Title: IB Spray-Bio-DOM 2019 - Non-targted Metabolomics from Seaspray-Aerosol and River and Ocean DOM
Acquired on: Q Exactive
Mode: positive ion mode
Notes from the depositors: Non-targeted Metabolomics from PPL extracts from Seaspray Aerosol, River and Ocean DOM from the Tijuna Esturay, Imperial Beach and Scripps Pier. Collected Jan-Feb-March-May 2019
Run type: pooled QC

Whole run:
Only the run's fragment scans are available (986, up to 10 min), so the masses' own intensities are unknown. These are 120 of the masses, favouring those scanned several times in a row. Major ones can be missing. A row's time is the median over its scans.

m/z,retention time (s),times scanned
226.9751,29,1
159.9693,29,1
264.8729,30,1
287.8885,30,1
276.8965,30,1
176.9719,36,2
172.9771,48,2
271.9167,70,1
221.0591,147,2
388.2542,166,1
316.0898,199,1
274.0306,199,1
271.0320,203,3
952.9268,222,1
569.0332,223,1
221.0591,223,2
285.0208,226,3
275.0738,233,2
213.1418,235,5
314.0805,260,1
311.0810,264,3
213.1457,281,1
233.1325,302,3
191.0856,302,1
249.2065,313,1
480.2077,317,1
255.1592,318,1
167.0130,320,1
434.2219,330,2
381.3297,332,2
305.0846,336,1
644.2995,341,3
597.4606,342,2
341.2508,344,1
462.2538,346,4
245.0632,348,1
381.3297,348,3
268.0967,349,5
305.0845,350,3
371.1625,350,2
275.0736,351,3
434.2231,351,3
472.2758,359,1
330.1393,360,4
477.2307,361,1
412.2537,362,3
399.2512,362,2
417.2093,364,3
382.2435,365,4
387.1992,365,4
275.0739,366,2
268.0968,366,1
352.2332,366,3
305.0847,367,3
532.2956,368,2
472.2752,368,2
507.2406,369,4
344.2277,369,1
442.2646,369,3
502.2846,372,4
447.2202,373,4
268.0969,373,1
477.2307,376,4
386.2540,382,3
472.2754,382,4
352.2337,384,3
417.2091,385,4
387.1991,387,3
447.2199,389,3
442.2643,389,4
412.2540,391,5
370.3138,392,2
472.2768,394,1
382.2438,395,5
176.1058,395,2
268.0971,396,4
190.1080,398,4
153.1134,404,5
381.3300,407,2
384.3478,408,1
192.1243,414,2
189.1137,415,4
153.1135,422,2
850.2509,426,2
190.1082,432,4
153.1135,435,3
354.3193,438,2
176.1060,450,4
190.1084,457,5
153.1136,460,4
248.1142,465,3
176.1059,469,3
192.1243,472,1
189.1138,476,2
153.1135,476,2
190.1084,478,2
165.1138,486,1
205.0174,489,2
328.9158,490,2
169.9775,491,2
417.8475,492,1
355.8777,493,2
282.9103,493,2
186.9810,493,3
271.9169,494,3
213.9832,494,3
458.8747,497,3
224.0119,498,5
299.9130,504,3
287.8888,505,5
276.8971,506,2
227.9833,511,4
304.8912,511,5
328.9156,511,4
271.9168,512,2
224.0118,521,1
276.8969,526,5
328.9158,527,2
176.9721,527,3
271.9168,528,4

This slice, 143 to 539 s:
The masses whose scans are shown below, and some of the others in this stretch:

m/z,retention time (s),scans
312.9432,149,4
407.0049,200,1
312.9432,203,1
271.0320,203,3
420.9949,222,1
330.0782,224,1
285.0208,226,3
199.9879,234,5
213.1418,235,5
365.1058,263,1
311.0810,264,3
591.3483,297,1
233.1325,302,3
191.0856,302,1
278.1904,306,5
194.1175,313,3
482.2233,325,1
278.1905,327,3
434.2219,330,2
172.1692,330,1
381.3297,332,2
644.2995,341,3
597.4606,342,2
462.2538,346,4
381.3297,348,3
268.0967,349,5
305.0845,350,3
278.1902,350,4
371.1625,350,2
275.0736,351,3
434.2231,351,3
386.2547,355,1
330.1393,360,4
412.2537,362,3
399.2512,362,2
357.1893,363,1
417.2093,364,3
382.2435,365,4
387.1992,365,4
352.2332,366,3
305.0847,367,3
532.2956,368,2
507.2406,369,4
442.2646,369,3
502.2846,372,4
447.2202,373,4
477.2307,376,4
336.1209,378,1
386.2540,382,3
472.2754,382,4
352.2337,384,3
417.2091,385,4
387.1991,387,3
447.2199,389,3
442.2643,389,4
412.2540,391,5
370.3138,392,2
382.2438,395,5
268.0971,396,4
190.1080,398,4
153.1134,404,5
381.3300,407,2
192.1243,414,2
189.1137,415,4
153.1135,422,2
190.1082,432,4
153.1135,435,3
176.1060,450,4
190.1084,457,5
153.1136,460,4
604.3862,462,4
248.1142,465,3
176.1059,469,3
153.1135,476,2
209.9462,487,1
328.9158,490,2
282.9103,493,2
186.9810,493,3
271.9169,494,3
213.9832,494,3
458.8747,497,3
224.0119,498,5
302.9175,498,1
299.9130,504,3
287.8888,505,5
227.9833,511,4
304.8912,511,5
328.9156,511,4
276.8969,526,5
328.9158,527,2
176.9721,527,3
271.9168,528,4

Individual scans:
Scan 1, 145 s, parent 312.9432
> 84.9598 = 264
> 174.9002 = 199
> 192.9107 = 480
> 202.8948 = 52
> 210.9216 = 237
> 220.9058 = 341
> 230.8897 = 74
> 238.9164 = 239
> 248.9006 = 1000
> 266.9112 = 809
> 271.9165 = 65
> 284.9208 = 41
Reads as inorganic or metal-containing ion. Estimated probability 0.80.

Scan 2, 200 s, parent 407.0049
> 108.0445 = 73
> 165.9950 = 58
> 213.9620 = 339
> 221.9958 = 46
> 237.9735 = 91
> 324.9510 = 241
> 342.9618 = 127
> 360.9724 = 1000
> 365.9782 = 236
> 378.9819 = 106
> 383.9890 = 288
Reads as inorganic or metal-containing ion. Estimated probability 0.80.

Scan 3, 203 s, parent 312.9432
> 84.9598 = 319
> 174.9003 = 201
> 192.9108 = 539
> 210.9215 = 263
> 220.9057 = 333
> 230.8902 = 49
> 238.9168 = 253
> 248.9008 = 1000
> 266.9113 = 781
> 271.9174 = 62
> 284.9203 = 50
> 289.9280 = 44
Reads as inorganic or metal-containing ion. Estimated probability 0.80.

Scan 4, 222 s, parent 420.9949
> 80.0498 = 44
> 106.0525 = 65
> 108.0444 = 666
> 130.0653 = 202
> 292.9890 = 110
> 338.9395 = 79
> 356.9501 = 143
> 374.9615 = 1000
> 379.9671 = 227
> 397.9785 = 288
No formula scored well. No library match.

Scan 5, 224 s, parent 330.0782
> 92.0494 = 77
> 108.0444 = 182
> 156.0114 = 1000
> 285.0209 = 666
Losses from the precursor: C2H7N to 285.0209. No formula scored well. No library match.

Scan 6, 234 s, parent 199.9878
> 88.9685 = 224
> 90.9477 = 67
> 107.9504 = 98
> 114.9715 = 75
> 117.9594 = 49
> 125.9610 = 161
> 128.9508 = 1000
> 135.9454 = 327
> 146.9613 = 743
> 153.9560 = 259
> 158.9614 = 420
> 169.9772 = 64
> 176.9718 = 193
Reads as inorganic or metal-containing ion. Estimated probability 0.80.

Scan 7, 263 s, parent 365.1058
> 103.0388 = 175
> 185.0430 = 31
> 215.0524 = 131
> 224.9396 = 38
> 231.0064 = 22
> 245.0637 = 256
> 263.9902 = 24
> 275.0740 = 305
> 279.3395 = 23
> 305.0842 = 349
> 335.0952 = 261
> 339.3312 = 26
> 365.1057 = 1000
Likely Melibiose, OCC1OC(OCC2OC(O)C(O)C(O)C2O)C(O)C(O)C1O or a close isomer (C12H22O11, [M+Na]+). Estimated probability 0.75. Class: Organooxygen compounds.
Structure candidates for C12H22O11 [M+Na]+, most likely first: Melibiose, OCC1OC(OCC2OC(O)C(O)C(O)C2O)C(O)C(O)C1O: 16%; CC(=O)OCOCOCOCOCOCOCOCOC(C)=O: 9%; not listed: 75%
Peaks: 103.0388: C4H7O3+; 185.0430: C6H10NaO5+; 215.0524: C7H12NaO6+; 245.0637: C8H14NaO7+; 275.0740: C9H16NaO8+; 305.0842: C10H18NaO9+; 335.0952: C11H20NaO10+; 365.1057: C12H22NaO11+ (precursor)

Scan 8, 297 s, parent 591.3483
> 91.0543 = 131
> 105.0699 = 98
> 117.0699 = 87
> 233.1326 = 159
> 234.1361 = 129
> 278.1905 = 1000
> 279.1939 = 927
No formula scored well. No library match.

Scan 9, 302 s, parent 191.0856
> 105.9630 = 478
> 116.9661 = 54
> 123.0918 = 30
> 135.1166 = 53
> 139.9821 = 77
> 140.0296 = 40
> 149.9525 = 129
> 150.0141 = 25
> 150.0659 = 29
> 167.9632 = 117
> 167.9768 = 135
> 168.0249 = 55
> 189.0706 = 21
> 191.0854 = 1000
Composition C15H11+; not identified further. May be an in-source fragment.

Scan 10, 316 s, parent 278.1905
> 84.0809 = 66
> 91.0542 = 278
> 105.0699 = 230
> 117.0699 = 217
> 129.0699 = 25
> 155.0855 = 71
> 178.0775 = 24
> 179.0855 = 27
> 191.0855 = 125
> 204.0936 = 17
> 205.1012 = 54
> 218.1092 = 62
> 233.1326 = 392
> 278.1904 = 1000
Level 2: Amitriptyline | C20H23N | [M+H]+ | CN(C)CCC=C1c2ccccc2CCc2ccccc21. Compound class: Benzenoids / Dibenzocycloheptenes.
Peaks: 84.0809: C5H10N+; 91.0542: C7H7+ benzyl/tropylium; 105.0699: C8H9+; 117.0699: C9H9+; 129.0699: C10H9+; 155.0855: C12H11+; 179.0855: C14H11+; 191.0855: C15H11+; 205.1012: C16H13+; 218.1092: C17H14+•; 233.1326: C18H17+; 278.1904: C20H24N+ (precursor)

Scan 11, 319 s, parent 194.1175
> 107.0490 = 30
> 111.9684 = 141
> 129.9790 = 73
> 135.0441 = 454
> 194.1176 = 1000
Composition C11H16NO2+; not identified further. Estimated probability 1.00.
Structure candidates for C11H16NO2 [M]+, most likely first: (4-carboxyphenyl)methyl-trimethylazanium, C[N+](C)(C)Cc1ccc(C(=O)O)cc1: 37%; not listed: 63%
Peaks: 107.0490: C7H7O+; 135.0441: C8H7O2+; 194.1176: C11H16NO2+ (precursor)

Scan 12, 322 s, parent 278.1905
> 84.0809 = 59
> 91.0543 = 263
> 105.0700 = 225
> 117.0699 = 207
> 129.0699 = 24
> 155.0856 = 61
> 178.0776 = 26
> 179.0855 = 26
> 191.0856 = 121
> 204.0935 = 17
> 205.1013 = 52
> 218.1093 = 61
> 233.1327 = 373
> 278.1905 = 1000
Neutral formula C20H23N ([M+H]+); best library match Amitriptyline, SMILES CN(C)CCC=C1c2ccccc2CCc2ccccc21. (Benzenoids / Dibenzocycloheptenes).
Peaks: 84.0809: C5H10N+; 91.0543: C7H7+ benzyl/tropylium; 105.0700: C8H9+; 117.0699: C9H9+; 129.0699: C10H9+; 155.0856: C12H11+; 179.0855: C14H11+; 191.0856: C15H11+; 205.1013: C16H13+; 218.1093: C17H14+•; 233.1327: C18H17+; 278.1905: C20H24N+ (precursor)

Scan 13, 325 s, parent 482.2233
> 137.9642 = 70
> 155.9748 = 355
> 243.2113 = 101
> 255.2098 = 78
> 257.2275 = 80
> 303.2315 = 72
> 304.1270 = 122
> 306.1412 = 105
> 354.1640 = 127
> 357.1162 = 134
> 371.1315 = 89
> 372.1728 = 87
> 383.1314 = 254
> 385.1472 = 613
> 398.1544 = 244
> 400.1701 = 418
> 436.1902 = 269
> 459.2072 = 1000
No formula scored well. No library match.

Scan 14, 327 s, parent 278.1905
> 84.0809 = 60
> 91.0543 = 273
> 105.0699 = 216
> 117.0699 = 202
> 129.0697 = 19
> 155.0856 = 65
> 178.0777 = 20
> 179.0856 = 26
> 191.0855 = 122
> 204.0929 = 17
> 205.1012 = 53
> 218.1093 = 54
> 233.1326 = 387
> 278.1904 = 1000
Level 2: Amitriptyline | C20H23N | [M+H]+ | CN(C)CCC=C1c2ccccc2CCc2ccccc21. Belongs to Benzenoids > Dibenzocycloheptenes.
Peaks: 84.0809: C5H10N+; 91.0543: C7H7+ benzyl/tropylium; 105.0699: C8H9+; 117.0699: C9H9+; 129.0697: C10H9+; 155.0856: C12H11+; 179.0856: C14H11+; 191.0855: C15H11+; 205.1012: C16H13+; 218.1093: C17H14+•; 233.1326: C18H17+; 278.1904: C20H24N+ (precursor)

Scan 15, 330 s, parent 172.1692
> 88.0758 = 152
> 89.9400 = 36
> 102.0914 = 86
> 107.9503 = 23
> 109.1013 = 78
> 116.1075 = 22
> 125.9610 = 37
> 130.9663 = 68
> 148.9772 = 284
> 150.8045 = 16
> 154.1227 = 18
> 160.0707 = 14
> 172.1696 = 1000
Ion C10H22NO+, likely [M+H]+ of C10H21NO; structure open.

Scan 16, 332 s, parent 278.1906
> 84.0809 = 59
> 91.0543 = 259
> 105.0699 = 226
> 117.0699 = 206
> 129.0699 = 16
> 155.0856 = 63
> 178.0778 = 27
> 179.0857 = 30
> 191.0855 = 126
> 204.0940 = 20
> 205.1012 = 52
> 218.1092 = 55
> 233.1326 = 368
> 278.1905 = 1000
C20H23N, seen as [M+H]+. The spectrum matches Amitriptyline, CN(C)CCC=C1c2ccccc2CCc2ccccc21 (MSI level 2). (Benzenoids > Dibenzocycloheptenes).
Peaks: 84.0809: C5H10N+; 91.0543: C7H7+ benzyl/tropylium; 105.0699: C8H9+; 117.0699: C9H9+; 129.0699: C10H9+; 155.0856: C12H11+; 179.0857: C14H11+; 191.0855: C15H11+; 205.1012: C16H13+; 218.1092: C17H14+•; 233.1326: C18H17+; 278.1905: C20H24N+ (precursor)

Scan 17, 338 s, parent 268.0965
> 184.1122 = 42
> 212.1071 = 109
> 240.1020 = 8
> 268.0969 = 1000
Composition C16H14NO3+; not identified further. Estimated probability 1.00. Class: Coumarins and derivatives.
Peaks: 184.1122: C13H14N+; 212.1071: C14H14NO+; 240.1020: C15H14NO2+; 268.0969: C16H14NO3+ (precursor)

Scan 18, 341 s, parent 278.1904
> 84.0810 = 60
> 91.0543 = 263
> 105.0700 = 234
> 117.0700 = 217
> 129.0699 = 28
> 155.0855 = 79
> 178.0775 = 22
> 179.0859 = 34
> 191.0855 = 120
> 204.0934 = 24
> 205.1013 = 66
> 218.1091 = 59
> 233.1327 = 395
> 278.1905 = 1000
Amitriptyline, C20H23N, [M+H]+, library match (level 2). SMILES C1Cc2ccccc2C(=CCCN(C)C)c2ccccc21. Compound class: Benzenoids / Dibenzocycloheptenes.
Peaks: 84.0810: C5H10N+; 91.0543: C7H7+ benzyl/tropylium; 105.0700: C8H9+; 117.0700: C9H9+; 129.0699: C10H9+; 155.0855: C12H11+; 179.0859: C14H11+; 191.0855: C15H11+; 205.1013: C16H13+; 218.1091: C17H14+•; 233.1327: C18H17+; 278.1905: C20H24N+ (precursor)

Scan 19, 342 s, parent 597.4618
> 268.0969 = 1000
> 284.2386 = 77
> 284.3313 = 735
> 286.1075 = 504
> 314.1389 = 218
Ranked ion formulas (unconfirmed): C30H66N2O7P+, score 0.16. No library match.

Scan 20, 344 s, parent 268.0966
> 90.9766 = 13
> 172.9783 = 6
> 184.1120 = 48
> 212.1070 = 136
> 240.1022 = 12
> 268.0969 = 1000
Composition C16H14NO3+; not identified further. Estimated probability 1.00. Class: Coumarins and derivatives.
Peaks: 184.1120: C13H14N+; 212.1070: C14H14NO+; 240.1022: C15H14NO2+; 268.0969: C16H14NO3+ (precursor)

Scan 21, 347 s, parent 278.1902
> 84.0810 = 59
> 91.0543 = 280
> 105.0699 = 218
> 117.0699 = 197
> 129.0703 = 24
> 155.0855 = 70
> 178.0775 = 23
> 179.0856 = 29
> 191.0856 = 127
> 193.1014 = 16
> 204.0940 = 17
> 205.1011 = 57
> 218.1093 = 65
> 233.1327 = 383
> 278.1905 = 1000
Amitriptyline, C20H23N, [M+H]+, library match (level 2). SMILES c1ccc2c(c1)CCc1ccccc1C2=CCCN(C)C. (Benzenoids > Dibenzocycloheptenes).
Peaks: 84.0810: C5H10N+; 91.0543: C7H7+ benzyl/tropylium; 105.0699: C8H9+; 117.0699: C9H9+; 129.0703: C10H9+; 155.0855: C12H11+; 179.0856: C14H11+; 191.0856: C15H11+; 193.1014: C15H13+; 205.1011: C16H13+; 218.1093: C17H14+•; 233.1327: C18H17+; 278.1905: C20H24N+ (precursor)

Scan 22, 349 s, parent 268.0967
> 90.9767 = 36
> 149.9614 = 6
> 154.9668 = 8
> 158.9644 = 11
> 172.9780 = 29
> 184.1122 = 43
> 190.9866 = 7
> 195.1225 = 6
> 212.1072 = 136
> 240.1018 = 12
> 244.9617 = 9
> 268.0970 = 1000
Composition C16H14NO3+; not identified further. Estimated probability 0.90.
Peaks: 184.1122: C13H14N+; 212.1072: C14H14NO+; 240.1018: C15H14NO2+; 268.0970: C16H14NO3+ (precursor)

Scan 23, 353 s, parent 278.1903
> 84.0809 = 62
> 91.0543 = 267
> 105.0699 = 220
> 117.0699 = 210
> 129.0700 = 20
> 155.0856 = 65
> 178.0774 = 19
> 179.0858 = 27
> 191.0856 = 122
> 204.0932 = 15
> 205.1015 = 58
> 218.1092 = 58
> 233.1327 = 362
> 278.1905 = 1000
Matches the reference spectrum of Amitriptyline. Formula C20H23N, ion [M+H]+, structure c1ccc2c(c1)CCc1ccccc1C2=CCCN(C)C. Belongs to Benzenoids / Dibenzocycloheptenes.
Peaks: 84.0809: C5H10N+; 91.0543: C7H7+ benzyl/tropylium; 105.0699: C8H9+; 117.0699: C9H9+; 129.0700: C10H9+; 155.0856: C12H11+; 179.0858: C14H11+; 191.0856: C15H11+; 205.1015: C16H13+; 218.1092: C17H14+•; 233.1327: C18H17+; 278.1905: C20H24N+ (precursor)

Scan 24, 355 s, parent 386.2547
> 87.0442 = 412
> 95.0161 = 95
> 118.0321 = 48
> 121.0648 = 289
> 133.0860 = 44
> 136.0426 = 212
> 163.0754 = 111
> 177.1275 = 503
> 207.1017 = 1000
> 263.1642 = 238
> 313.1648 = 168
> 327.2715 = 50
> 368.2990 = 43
[M+NH4]+ of C20H32O6, probably Cc1cc(CCC(=O)OCCOCCOCCO)cc(C(C)(C)C)c1O. Estimated probability 0.79. Class: Benzene and substituted derivatives.
Structure candidates for C20H32O6 [M+NH4]+, most likely first: Cc1cc(CCC(=O)OCCOCCOCCO)cc(C(C)(C)C)c1O: 79%; not listed: 21%
Peaks: 87.0442: C4H7O2+; 121.0648: C8H9O+; 133.0860: C6H13O3+; 163.0754: C10H11O2+; 177.1275: C12H17O+; 207.1017: C12H15O3+; 313.1648: C16H25O6+

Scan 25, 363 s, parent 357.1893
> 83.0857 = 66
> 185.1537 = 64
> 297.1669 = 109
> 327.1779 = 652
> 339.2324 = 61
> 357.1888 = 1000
Tentative composition C16H30NaO7+. Estimated probability 0.62.
Peaks: 83.0857: C6H11+; 185.1537: C11H21O2+; 297.1669: C14H26NaO5+; 327.1779: C15H28NaO6+; 357.1888: C16H30NaO7+ (precursor)

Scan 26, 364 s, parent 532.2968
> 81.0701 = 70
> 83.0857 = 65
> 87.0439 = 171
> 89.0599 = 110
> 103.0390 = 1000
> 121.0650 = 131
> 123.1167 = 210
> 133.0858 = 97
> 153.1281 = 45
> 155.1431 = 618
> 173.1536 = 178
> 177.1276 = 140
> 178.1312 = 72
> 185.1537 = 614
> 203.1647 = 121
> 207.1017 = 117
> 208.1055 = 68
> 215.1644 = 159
Tentative composition C22H46NO13+. The call may need more than this one scan. Estimated probability 0.75.
Structure candidates for C22H42O13 [M+NH4]+, most likely first: O=C(O)CCC(=O)OCCOCCOCCOCCOCCOCCOCCOCCOCCO (in silico): 8%; O=C(O)CCOCCOCCOCCOCCOCCOCCOCCOCCOCCC(=O)O: 6%; not listed: 86%
Peaks: 81.0701: C6H9+; 83.0857: C6H11+; 87.0439: C4H7O2+; 89.0599: C4H9O2+; 103.0390: C4H7O3+; 121.0650: C8H9O+; 123.1167: C9H15+; 133.0858: C6H13O3+; 153.1281: C10H17O+; 155.1431: C10H19O+; 173.1536: C10H21O2+; 177.1276: C12H17O+; 185.1537: C11H21O2+; 203.1647: C11H23O3+; 207.1017: C12H15O3+; 215.1644: C12H23O3+

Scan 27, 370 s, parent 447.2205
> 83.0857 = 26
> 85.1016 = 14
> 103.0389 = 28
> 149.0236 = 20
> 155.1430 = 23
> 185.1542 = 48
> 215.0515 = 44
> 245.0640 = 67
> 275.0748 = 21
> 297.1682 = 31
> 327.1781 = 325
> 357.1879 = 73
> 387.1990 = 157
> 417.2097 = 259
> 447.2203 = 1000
Ion C19H36NaO10+, likely [M+Na]+ of C19H36O10; structure open. Another ion of the same compound would help confirm this. Estimated probability 0.80.
Peaks: 83.0857: C6H11+; 85.1016: C6H13+; 103.0389: C4H7O3+; 149.0236: C8H5O3+; 155.1430: C10H19O+; 185.1542: C11H21O2+; 245.0640: C8H14NaO7+; 275.0748: C9H16NaO8+; 297.1682: C14H26NaO5+; 327.1781: C15H28NaO6+; 357.1879: C16H30NaO7+; 387.1990: C17H32NaO8+; 417.2097: C18H34NaO9+; 447.2203: C19H36NaO10+ (precursor)

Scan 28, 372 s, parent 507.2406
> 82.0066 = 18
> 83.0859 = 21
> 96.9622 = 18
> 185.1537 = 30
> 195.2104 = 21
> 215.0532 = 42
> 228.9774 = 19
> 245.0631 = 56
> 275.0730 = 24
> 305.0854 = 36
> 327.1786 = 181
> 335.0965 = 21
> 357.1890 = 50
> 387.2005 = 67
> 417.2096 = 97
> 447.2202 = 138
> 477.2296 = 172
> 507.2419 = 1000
Tentative composition C21H40NaO12+. Another ion of the same compound would help confirm this. Estimated probability 0.57.
Peaks: 83.0859: C6H11+; 185.1537: C11H21O2+; 195.2104: C14H27+; 215.0532: C7H12NaO6+; 245.0631: C8H14NaO7+; 275.0730: C9H16NaO8+; 305.0854: C10H18NaO9+; 327.1786: C15H28NaO6+; 357.1890: C16H30NaO7+; 417.2096: C18H34NaO9+; 447.2202: C19H36NaO10+; 477.2296: C20H38NaO11+; 507.2419: C21H40NaO12+ (precursor)

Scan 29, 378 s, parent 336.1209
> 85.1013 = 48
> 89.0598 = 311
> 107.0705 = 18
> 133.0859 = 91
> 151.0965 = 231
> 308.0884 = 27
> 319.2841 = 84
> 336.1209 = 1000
[M+Na]+ of C18H19NO4; best candidate, uncertain: Coumarin 314, CCOC(=O)c1cc2cc3c4c(c2oc1=O)CCCN4CCC3. Estimated probability 0.63.
Structure candidates for C18H19NO4 [M+Na]+, most likely first: Coumarin 314, CCOC(=O)c1cc2cc3c4c(c2oc1=O)CCCN4CCC3: 63%; not listed: 37%
Peaks: 85.1013: C6H13+; 107.0705: C4H11O3+; 308.0884: C16H15NNaO4+; 336.1209: C18H19NNaO4+ (precursor)

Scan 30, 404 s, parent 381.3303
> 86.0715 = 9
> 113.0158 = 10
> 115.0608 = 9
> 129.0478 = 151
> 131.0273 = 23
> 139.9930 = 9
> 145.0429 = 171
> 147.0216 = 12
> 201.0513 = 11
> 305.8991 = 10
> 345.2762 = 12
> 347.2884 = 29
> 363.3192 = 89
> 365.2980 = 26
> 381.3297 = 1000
Losses from the precursor: H2O to 363.3192. No formula scored well. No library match.

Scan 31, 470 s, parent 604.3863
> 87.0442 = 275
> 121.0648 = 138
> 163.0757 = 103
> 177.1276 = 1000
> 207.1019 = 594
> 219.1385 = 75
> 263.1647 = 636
[M+NH4]+ of C34H50O8, probably Cc1cc(CCC(=O)OCCOCCOCCOC(=O)CCc2cc(C)c(O)c(C(C)(C)C)c2)cc(C(C)(C)C)c1O. Estimated probability 0.85. Class: Benzene and substituted derivatives.
Structure candidates for C34H50O8 [M+NH4]+, most likely first: Cc1cc(CCC(=O)OCCOCCOCCOC(=O)CCc2cc(C)c(O)c(C(C)(C)C)c2)cc(C(C)(C)C)c1O: 85%; not listed: 15%
Peaks: 87.0442: C4H7O2+; 121.0648: C8H9O+; 163.0757: C10H11O2+; 177.1276: C12H17O+; 207.1019: C12H15O3+; 219.1385: C14H19O2+; 263.1647: C16H23O3+

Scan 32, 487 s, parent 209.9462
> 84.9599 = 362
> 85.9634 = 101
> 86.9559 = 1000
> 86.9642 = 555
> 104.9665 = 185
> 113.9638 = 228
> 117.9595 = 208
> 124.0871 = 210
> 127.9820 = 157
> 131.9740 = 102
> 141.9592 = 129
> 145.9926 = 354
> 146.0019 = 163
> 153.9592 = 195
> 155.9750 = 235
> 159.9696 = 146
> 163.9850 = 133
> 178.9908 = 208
Reads as inorganic or metal-containing ion. Estimated probability 0.80.

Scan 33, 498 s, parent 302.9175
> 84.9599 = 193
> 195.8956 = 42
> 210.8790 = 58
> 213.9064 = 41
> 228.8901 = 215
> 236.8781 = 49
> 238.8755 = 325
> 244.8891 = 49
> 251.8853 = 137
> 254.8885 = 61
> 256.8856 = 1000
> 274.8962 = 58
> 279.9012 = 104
Reads as inorganic or metal-containing ion. Estimated probability 0.80.

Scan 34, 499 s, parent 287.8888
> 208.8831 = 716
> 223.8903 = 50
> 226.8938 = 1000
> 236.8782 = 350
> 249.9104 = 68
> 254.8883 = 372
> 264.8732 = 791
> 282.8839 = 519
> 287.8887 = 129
Reads as inorganic or metal-containing ion. Estimated probability 0.80.

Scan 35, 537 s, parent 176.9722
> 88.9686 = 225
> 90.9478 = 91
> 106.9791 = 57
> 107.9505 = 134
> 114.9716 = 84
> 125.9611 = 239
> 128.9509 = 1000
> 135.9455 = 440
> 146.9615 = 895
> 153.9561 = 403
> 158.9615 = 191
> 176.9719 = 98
Reads as inorganic or metal-containing ion. Estimated probability 0.80.

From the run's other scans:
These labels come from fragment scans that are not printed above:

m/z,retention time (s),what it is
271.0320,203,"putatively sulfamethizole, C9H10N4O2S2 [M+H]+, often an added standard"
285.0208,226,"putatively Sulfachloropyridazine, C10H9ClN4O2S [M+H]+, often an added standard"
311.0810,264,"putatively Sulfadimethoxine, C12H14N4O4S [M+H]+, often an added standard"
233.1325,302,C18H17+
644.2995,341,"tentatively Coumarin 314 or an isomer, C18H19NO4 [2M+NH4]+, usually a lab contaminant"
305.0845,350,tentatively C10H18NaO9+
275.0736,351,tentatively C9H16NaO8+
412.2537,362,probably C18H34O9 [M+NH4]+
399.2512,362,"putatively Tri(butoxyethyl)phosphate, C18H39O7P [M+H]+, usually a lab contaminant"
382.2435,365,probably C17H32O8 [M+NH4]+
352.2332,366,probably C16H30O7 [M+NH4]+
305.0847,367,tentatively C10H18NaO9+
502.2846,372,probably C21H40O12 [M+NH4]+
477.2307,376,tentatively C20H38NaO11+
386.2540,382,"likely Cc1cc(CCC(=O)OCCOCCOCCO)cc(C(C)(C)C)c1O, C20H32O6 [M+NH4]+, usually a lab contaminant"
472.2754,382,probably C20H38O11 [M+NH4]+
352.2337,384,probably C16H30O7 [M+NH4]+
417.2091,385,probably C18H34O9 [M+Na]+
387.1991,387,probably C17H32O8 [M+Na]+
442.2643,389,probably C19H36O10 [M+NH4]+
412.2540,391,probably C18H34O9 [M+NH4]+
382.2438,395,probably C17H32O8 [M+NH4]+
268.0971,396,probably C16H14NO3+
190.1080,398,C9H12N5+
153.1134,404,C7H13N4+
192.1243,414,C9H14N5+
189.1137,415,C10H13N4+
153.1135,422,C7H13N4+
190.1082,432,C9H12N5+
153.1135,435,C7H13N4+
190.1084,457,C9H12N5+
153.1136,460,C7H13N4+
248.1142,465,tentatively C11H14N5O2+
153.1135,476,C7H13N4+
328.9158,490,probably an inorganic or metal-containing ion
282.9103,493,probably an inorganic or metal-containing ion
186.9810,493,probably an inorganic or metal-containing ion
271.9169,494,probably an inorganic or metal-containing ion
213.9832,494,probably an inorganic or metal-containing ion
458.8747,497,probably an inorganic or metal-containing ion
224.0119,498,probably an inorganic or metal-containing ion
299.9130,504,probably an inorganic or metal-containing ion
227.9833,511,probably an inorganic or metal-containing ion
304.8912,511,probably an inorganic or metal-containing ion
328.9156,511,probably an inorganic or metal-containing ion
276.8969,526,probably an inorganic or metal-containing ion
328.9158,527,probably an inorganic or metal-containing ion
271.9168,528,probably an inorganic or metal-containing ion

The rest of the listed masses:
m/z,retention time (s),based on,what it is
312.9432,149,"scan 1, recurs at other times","probably an inorganic or metal-containing ion (perhaps background, or a peak's tail)"
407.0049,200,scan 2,probably an inorganic or metal-containing ion
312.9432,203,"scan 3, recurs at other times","probably an inorganic or metal-containing ion (perhaps background, or a peak's tail)"
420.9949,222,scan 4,unknown
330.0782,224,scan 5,unknown
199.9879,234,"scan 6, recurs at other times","probably an inorganic or metal-containing ion (perhaps background, or a peak's tail)"
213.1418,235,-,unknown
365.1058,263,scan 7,"likely Melibiose or an isomer, C12H22O11 [M+Na]+"
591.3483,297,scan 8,unknown
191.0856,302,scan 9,probably C15H11+
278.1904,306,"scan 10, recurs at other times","putatively Amitriptyline, C20H23N [M+H]+ (perhaps background, or a peak's tail)"
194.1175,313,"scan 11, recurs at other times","C11H16NO2+ (perhaps background, or a peak's tail)"
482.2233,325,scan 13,unknown
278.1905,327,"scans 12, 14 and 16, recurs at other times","putatively Amitriptyline, C20H23N [M+H]+ (perhaps background, or a peak's tail)"
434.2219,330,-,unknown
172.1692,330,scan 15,probably C10H21NO [M+H]+
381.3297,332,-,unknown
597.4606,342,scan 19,unknown
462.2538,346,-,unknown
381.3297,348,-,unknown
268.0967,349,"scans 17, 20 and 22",C16H14NO3+
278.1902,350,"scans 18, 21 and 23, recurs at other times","putatively Amitriptyline, C20H23N [M+H]+ (perhaps background, or a peak's tail)"
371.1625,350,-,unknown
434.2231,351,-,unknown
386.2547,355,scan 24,"likely Cc1cc(CCC(=O)OCCOCCOCCO)cc(C(C)(C)C)c1O, C20H32O6 [M+NH4]+, usually a lab contaminant"
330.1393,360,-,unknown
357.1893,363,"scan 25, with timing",probably [M+Na]+ of the molecule that gives 352.2332 (C16H30O7)
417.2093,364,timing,probably [M+Na]+ of the molecule that gives 412.2537 (C18H34O9)
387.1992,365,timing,probably [M+Na]+ of the molecule that gives 382.2435 (C17H32O8)
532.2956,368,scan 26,tentatively C22H46NO13+
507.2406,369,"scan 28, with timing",probably [M+Na]+ of the molecule that gives 502.2846 (C21H40O12)
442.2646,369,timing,probably [M+NH4]+ of the molecule that gives 447.2202 (C19H36O10)
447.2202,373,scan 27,probably C19H36O10 [M+Na]+
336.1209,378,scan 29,"tentatively Coumarin 314, C18H19NO4 [M+Na]+, usually a lab contaminant"
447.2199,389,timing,probably [M+Na]+ of the molecule that gives 442.2643 (C19H36O10)
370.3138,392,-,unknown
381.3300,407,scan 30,unknown
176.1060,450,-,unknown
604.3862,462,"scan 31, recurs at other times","likely Cc1cc(CCC(=O)OCCOCCOCCOC(=O)CCc2cc(C)c(O)c(C(C)(C)C)c2)cc(C(C)(C)C)c1O, C34H50O8 [M+NH4]+, usually a lab contaminant (perhaps background, or a peak's tail)"
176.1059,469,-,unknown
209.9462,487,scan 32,probably an inorganic or metal-containing ion
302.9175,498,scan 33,probably an inorganic or metal-containing ion
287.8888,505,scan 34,probably an inorganic or metal-containing ion
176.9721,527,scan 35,probably an inorganic or metal-containing ion

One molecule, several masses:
- At 362 s, 2 masses probably come from one molecule, C18H34O9: 412.2537 [M+NH4]+ and 417.2093 [M+Na]+.
- At 365 s, 2 masses probably come from one molecule, C17H32O8: 382.2435 [M+NH4]+ and 387.1992 [M+Na]+.
- At 366 s, 2 masses probably come from one molecule, C16H30O7: 352.2332 [M+NH4]+ and 357.1893 [M+Na]+.
- At 372 s, 2 masses probably come from one molecule, C21H40O12: 502.2846 [M+NH4]+ and 507.2406 [M+Na]+.
- At 373 s, 2 masses probably come from one molecule, C19H36O10: 447.2202 [M+Na]+ and 442.2646 [M+NH4]+.
- At 389 s, 2 masses probably come from one molecule, C19H36O10: 442.2643 [M+NH4]+ and 447.2199 [M+Na]+.